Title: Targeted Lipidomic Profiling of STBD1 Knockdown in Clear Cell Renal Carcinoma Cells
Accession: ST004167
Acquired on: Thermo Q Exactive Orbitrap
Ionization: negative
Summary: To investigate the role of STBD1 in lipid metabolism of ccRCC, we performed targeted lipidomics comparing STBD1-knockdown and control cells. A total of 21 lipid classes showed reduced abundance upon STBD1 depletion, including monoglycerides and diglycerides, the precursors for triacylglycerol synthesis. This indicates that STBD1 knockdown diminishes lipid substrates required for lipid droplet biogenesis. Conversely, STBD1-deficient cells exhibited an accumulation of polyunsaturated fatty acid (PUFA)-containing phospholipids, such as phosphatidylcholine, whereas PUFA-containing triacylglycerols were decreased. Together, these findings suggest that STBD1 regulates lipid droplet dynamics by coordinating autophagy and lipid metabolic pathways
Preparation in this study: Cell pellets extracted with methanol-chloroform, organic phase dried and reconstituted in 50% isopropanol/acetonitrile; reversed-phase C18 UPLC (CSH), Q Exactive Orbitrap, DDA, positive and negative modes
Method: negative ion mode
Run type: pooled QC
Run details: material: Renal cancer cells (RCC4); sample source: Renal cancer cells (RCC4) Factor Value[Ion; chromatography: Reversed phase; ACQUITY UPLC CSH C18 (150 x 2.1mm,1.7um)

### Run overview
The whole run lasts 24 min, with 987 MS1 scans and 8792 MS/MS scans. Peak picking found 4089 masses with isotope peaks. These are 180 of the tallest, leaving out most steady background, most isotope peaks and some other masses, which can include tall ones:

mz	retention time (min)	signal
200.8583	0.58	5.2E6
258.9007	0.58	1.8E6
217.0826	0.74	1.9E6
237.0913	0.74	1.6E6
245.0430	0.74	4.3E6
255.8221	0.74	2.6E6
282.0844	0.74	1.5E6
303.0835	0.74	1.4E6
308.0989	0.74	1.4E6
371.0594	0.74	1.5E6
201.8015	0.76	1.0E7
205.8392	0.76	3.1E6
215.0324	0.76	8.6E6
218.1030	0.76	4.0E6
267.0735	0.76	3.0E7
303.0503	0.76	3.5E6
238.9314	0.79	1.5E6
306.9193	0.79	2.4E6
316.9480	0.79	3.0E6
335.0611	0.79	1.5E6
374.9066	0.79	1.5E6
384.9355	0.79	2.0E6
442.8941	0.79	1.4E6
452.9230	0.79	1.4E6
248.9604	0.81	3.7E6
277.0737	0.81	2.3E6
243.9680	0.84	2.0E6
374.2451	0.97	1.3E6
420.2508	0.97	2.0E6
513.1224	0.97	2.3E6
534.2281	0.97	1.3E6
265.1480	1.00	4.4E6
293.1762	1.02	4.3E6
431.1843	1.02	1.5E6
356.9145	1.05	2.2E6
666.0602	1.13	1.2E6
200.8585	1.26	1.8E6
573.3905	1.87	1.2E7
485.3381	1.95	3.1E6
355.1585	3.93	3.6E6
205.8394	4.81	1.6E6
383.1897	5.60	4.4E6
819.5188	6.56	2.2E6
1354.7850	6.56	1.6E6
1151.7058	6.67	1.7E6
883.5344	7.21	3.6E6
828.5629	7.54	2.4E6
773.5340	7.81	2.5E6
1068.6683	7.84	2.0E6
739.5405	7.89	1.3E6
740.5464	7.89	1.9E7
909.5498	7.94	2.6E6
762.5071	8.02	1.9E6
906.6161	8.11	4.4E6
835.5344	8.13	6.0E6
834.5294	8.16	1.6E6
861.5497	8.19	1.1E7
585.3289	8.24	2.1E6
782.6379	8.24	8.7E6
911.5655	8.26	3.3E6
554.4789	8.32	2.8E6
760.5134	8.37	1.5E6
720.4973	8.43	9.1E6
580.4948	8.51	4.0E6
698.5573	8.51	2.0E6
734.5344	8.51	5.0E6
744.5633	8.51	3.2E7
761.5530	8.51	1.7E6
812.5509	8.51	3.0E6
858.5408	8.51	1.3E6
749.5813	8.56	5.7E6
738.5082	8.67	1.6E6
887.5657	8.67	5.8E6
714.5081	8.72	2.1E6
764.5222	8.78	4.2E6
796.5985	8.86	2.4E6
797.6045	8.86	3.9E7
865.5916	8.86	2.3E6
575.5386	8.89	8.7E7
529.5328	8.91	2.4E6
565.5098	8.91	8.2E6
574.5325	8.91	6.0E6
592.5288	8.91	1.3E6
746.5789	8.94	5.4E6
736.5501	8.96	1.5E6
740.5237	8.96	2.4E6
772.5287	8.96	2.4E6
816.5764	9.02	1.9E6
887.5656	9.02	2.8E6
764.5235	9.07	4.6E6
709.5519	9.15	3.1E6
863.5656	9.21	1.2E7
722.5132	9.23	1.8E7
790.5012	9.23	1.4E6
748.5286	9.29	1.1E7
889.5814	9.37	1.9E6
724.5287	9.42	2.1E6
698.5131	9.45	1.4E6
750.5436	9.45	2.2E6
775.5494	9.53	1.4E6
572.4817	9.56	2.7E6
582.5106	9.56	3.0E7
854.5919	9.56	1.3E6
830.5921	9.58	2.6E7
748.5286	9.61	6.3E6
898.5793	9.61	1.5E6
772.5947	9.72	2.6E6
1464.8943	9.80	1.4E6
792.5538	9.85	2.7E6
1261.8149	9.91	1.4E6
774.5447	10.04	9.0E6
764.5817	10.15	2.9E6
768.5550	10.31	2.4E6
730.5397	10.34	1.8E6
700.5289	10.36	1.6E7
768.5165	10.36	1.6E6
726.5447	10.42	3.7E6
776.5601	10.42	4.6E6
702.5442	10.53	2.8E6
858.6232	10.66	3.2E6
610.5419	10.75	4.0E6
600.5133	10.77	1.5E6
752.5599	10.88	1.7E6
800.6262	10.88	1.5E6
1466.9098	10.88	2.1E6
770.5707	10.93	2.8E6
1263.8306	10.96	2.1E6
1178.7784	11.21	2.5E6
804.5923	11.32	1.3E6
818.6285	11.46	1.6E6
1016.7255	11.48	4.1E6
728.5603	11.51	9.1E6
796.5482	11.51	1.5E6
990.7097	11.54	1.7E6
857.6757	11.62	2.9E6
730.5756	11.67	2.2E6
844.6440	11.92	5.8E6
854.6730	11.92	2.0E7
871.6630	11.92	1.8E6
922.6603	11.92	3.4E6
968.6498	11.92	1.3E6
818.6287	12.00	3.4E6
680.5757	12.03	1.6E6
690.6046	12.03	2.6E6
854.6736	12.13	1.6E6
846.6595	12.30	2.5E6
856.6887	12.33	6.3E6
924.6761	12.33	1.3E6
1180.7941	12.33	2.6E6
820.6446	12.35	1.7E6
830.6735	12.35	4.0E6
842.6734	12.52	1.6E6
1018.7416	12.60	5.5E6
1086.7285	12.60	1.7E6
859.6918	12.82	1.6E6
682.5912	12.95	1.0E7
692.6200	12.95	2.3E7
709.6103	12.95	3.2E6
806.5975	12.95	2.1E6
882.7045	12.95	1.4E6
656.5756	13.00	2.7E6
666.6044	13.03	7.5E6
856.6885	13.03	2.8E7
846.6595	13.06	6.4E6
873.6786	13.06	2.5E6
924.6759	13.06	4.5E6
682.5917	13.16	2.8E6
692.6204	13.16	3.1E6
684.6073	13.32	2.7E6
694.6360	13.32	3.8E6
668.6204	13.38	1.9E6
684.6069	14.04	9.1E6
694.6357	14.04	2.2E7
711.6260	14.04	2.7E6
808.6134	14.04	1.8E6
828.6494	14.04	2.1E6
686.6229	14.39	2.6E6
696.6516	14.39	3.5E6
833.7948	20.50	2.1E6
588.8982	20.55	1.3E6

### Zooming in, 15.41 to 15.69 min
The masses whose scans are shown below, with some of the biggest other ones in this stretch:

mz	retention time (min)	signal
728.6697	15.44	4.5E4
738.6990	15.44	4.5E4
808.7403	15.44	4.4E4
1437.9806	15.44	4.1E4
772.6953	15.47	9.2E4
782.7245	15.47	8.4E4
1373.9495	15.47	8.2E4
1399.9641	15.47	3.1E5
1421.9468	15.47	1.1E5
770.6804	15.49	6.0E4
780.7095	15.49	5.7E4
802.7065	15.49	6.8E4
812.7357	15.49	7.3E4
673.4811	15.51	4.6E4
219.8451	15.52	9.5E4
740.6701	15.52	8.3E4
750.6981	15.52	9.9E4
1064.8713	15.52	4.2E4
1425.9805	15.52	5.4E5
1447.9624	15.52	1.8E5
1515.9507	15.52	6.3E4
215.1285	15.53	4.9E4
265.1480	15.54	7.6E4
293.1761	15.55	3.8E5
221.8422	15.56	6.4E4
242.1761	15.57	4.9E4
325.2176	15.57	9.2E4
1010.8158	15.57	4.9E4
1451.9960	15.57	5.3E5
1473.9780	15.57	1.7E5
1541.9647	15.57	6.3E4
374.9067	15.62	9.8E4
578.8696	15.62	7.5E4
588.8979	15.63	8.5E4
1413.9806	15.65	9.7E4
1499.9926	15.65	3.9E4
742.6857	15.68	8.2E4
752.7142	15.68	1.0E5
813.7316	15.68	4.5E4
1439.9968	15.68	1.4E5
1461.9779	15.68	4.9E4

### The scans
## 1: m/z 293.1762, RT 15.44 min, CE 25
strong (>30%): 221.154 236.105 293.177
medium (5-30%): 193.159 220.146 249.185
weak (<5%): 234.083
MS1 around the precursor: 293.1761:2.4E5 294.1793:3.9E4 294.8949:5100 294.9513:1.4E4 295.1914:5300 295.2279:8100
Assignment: Ion formula C17H25O4-; adduct and structure open.
Peak formulas, by exact mass:
293.177 = precursor
249.185 = C16H25O2- (CO2 lost)
236.105 = C13H16O4-•
221.154 = C14H21O2- (C3H4O2 lost)
220.146 = C14H20O2-•
193.159 = C13H21O-

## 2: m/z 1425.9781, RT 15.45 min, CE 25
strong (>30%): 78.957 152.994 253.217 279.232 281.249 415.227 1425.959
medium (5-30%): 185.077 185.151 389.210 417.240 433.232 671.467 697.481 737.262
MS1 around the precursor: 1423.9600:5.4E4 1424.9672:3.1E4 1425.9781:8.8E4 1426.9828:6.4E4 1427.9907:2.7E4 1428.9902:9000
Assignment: Best ion formula, uncertain: C79H143O17P2-.
Peak formulas, by exact mass:
417.240 = C21H38O6P-
415.227 = C28H31O3-
389.210 = C19H34O6P-
281.249 = C18H33O2-
279.232 = C18H31O2-
253.217 = C16H29O2-

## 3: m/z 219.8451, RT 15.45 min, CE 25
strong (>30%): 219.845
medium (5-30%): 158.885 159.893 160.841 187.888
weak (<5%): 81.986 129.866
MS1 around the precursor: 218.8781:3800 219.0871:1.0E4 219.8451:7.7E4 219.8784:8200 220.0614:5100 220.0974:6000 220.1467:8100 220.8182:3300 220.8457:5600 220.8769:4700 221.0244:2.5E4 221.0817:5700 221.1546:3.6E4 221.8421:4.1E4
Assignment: Reads as inorganic or metal-containing ion.

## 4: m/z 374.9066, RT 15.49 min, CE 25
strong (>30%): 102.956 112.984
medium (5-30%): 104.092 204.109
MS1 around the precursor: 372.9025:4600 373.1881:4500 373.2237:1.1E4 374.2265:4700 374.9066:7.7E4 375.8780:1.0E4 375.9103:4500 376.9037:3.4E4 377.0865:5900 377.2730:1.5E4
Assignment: Reads as inorganic or metal-containing ion.

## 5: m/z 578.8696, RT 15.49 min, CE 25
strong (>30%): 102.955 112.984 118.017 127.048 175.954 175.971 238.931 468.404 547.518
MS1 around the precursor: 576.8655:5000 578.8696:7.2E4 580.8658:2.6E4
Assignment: Reads as inorganic or metal-containing ion.

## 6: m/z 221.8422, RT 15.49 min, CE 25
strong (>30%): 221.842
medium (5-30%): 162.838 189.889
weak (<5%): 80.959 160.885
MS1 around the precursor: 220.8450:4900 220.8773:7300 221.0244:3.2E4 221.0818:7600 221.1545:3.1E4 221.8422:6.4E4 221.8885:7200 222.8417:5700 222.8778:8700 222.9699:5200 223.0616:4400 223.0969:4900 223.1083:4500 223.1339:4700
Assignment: Reads as inorganic or metal-containing ion.

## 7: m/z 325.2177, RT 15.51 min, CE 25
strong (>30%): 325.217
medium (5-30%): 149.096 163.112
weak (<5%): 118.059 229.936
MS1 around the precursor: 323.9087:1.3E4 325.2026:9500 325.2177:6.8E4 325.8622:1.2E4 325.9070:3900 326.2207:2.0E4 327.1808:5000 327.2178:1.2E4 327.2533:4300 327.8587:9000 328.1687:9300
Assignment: Best ion formula, uncertain: C22H29O2-.
Peak formulas, by exact mass:
325.217 = precursor
163.112 = C11H15O-
149.096 = C10H13O-

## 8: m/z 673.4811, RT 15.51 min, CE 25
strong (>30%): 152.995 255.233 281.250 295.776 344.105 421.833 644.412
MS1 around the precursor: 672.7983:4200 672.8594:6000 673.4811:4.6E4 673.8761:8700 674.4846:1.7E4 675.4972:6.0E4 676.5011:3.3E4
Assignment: [M-H]- of PA 16:0_18:1, C37H71O8P (rule-based lipid annotation).
Peak formulas, by exact mass:
281.250 = C18H33O2-
255.233 = C16H31O2-
152.995 = C3H6O5P-

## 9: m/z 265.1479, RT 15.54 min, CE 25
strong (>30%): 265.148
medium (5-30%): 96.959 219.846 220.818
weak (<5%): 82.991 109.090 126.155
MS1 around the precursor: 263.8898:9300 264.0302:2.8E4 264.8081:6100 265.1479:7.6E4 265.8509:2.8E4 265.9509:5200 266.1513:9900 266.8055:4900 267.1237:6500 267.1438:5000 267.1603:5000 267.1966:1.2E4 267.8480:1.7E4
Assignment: Reads as inorganic or metal-containing ion.

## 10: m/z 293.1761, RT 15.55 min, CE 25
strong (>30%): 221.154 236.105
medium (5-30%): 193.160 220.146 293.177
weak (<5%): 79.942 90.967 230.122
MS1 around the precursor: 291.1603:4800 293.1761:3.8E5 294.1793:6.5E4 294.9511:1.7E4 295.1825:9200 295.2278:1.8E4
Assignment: Ion formula C17H25O4-; adduct and structure open.
Peak formulas, by exact mass:
293.177 = precursor
236.105 = C13H16O4-•
221.154 = C14H21O2- (C3H4O2 lost)
220.146 = C14H20O2-•
193.160 = C13H21O-

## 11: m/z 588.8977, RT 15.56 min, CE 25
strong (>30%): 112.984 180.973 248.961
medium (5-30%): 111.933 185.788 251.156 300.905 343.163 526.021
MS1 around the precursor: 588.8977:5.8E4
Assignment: Reads as inorganic or metal-containing ion.

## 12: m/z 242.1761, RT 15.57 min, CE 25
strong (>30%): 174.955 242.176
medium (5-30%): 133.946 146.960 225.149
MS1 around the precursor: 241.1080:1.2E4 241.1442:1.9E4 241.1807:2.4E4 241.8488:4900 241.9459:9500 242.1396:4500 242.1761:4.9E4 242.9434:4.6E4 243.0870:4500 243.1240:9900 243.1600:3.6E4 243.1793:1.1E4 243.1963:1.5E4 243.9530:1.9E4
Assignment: Best ion formula, uncertain: C13H24NO3-. The call may need more than this one scan.

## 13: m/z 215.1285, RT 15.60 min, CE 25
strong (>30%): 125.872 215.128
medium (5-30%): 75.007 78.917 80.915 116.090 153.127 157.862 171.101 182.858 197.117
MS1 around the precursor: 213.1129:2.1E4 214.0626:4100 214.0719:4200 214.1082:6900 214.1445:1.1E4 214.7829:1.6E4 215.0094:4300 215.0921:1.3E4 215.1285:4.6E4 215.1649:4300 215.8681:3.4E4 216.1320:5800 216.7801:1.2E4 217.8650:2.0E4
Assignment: Best ion formula, uncertain: C11H19O4-. A better scan would help confirm this.

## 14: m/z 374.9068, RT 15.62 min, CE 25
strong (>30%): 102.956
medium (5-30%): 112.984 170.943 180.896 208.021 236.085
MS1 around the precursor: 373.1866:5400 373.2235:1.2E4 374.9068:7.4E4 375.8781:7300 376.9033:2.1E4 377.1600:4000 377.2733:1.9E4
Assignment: Reads as salt cluster ion (C5H5O10ClNa5-).

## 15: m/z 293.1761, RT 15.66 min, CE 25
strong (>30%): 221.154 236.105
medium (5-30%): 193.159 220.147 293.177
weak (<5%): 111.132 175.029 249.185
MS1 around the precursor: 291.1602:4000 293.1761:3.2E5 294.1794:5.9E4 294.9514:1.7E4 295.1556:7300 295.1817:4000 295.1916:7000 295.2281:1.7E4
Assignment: Ion formula C17H25O4-; adduct and structure open.
Peak formulas, by exact mass:
293.177 = precursor
249.185 = C16H25O2- (CO2 lost)
236.105 = C13H16O4-•
221.154 = C14H21O2- (C3H4O2 lost)
220.147 = C14H20O2-•
193.159 = C13H21O-

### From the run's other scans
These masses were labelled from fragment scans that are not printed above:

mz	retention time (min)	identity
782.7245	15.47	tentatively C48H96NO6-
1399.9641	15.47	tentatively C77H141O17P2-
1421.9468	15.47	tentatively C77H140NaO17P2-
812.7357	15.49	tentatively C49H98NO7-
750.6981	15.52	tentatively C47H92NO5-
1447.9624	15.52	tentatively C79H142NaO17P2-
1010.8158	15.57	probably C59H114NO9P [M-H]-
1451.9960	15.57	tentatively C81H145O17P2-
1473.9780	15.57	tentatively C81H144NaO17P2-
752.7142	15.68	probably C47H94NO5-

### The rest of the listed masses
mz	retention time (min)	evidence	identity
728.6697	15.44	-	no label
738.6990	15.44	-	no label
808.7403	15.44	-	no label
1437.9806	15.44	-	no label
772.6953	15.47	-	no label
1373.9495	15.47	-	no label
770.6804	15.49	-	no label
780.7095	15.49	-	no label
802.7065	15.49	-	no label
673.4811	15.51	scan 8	PA 16:0_18:1, C37H71O8P [M-H]-
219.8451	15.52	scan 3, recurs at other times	probably an inorganic or metal-containing ion (perhaps background, or a peak's tail)
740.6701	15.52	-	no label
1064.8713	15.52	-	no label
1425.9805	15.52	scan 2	tentatively C79H143O17P2-
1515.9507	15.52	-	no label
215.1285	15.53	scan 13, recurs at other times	tentatively C11H19O4- (perhaps background, or a peak's tail)
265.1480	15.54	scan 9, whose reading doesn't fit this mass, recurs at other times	no label (perhaps background, or a peak's tail)
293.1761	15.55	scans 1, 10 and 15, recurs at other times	C17H25O4- (perhaps background, or a peak's tail)
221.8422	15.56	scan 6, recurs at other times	probably an inorganic or metal-containing ion (perhaps background, or a peak's tail)
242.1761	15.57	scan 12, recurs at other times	tentatively C13H24NO3- (perhaps background, or a peak's tail)
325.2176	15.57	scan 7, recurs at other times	tentatively C22H29O2- (perhaps background, or a peak's tail)
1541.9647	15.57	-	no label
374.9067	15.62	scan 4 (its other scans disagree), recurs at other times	probably an inorganic or metal-containing ion (perhaps background, or a peak's tail)
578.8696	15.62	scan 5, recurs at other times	probably an inorganic or metal-containing ion (perhaps background, or a peak's tail)
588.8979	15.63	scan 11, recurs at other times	probably an inorganic or metal-containing ion (perhaps background, or a peak's tail)
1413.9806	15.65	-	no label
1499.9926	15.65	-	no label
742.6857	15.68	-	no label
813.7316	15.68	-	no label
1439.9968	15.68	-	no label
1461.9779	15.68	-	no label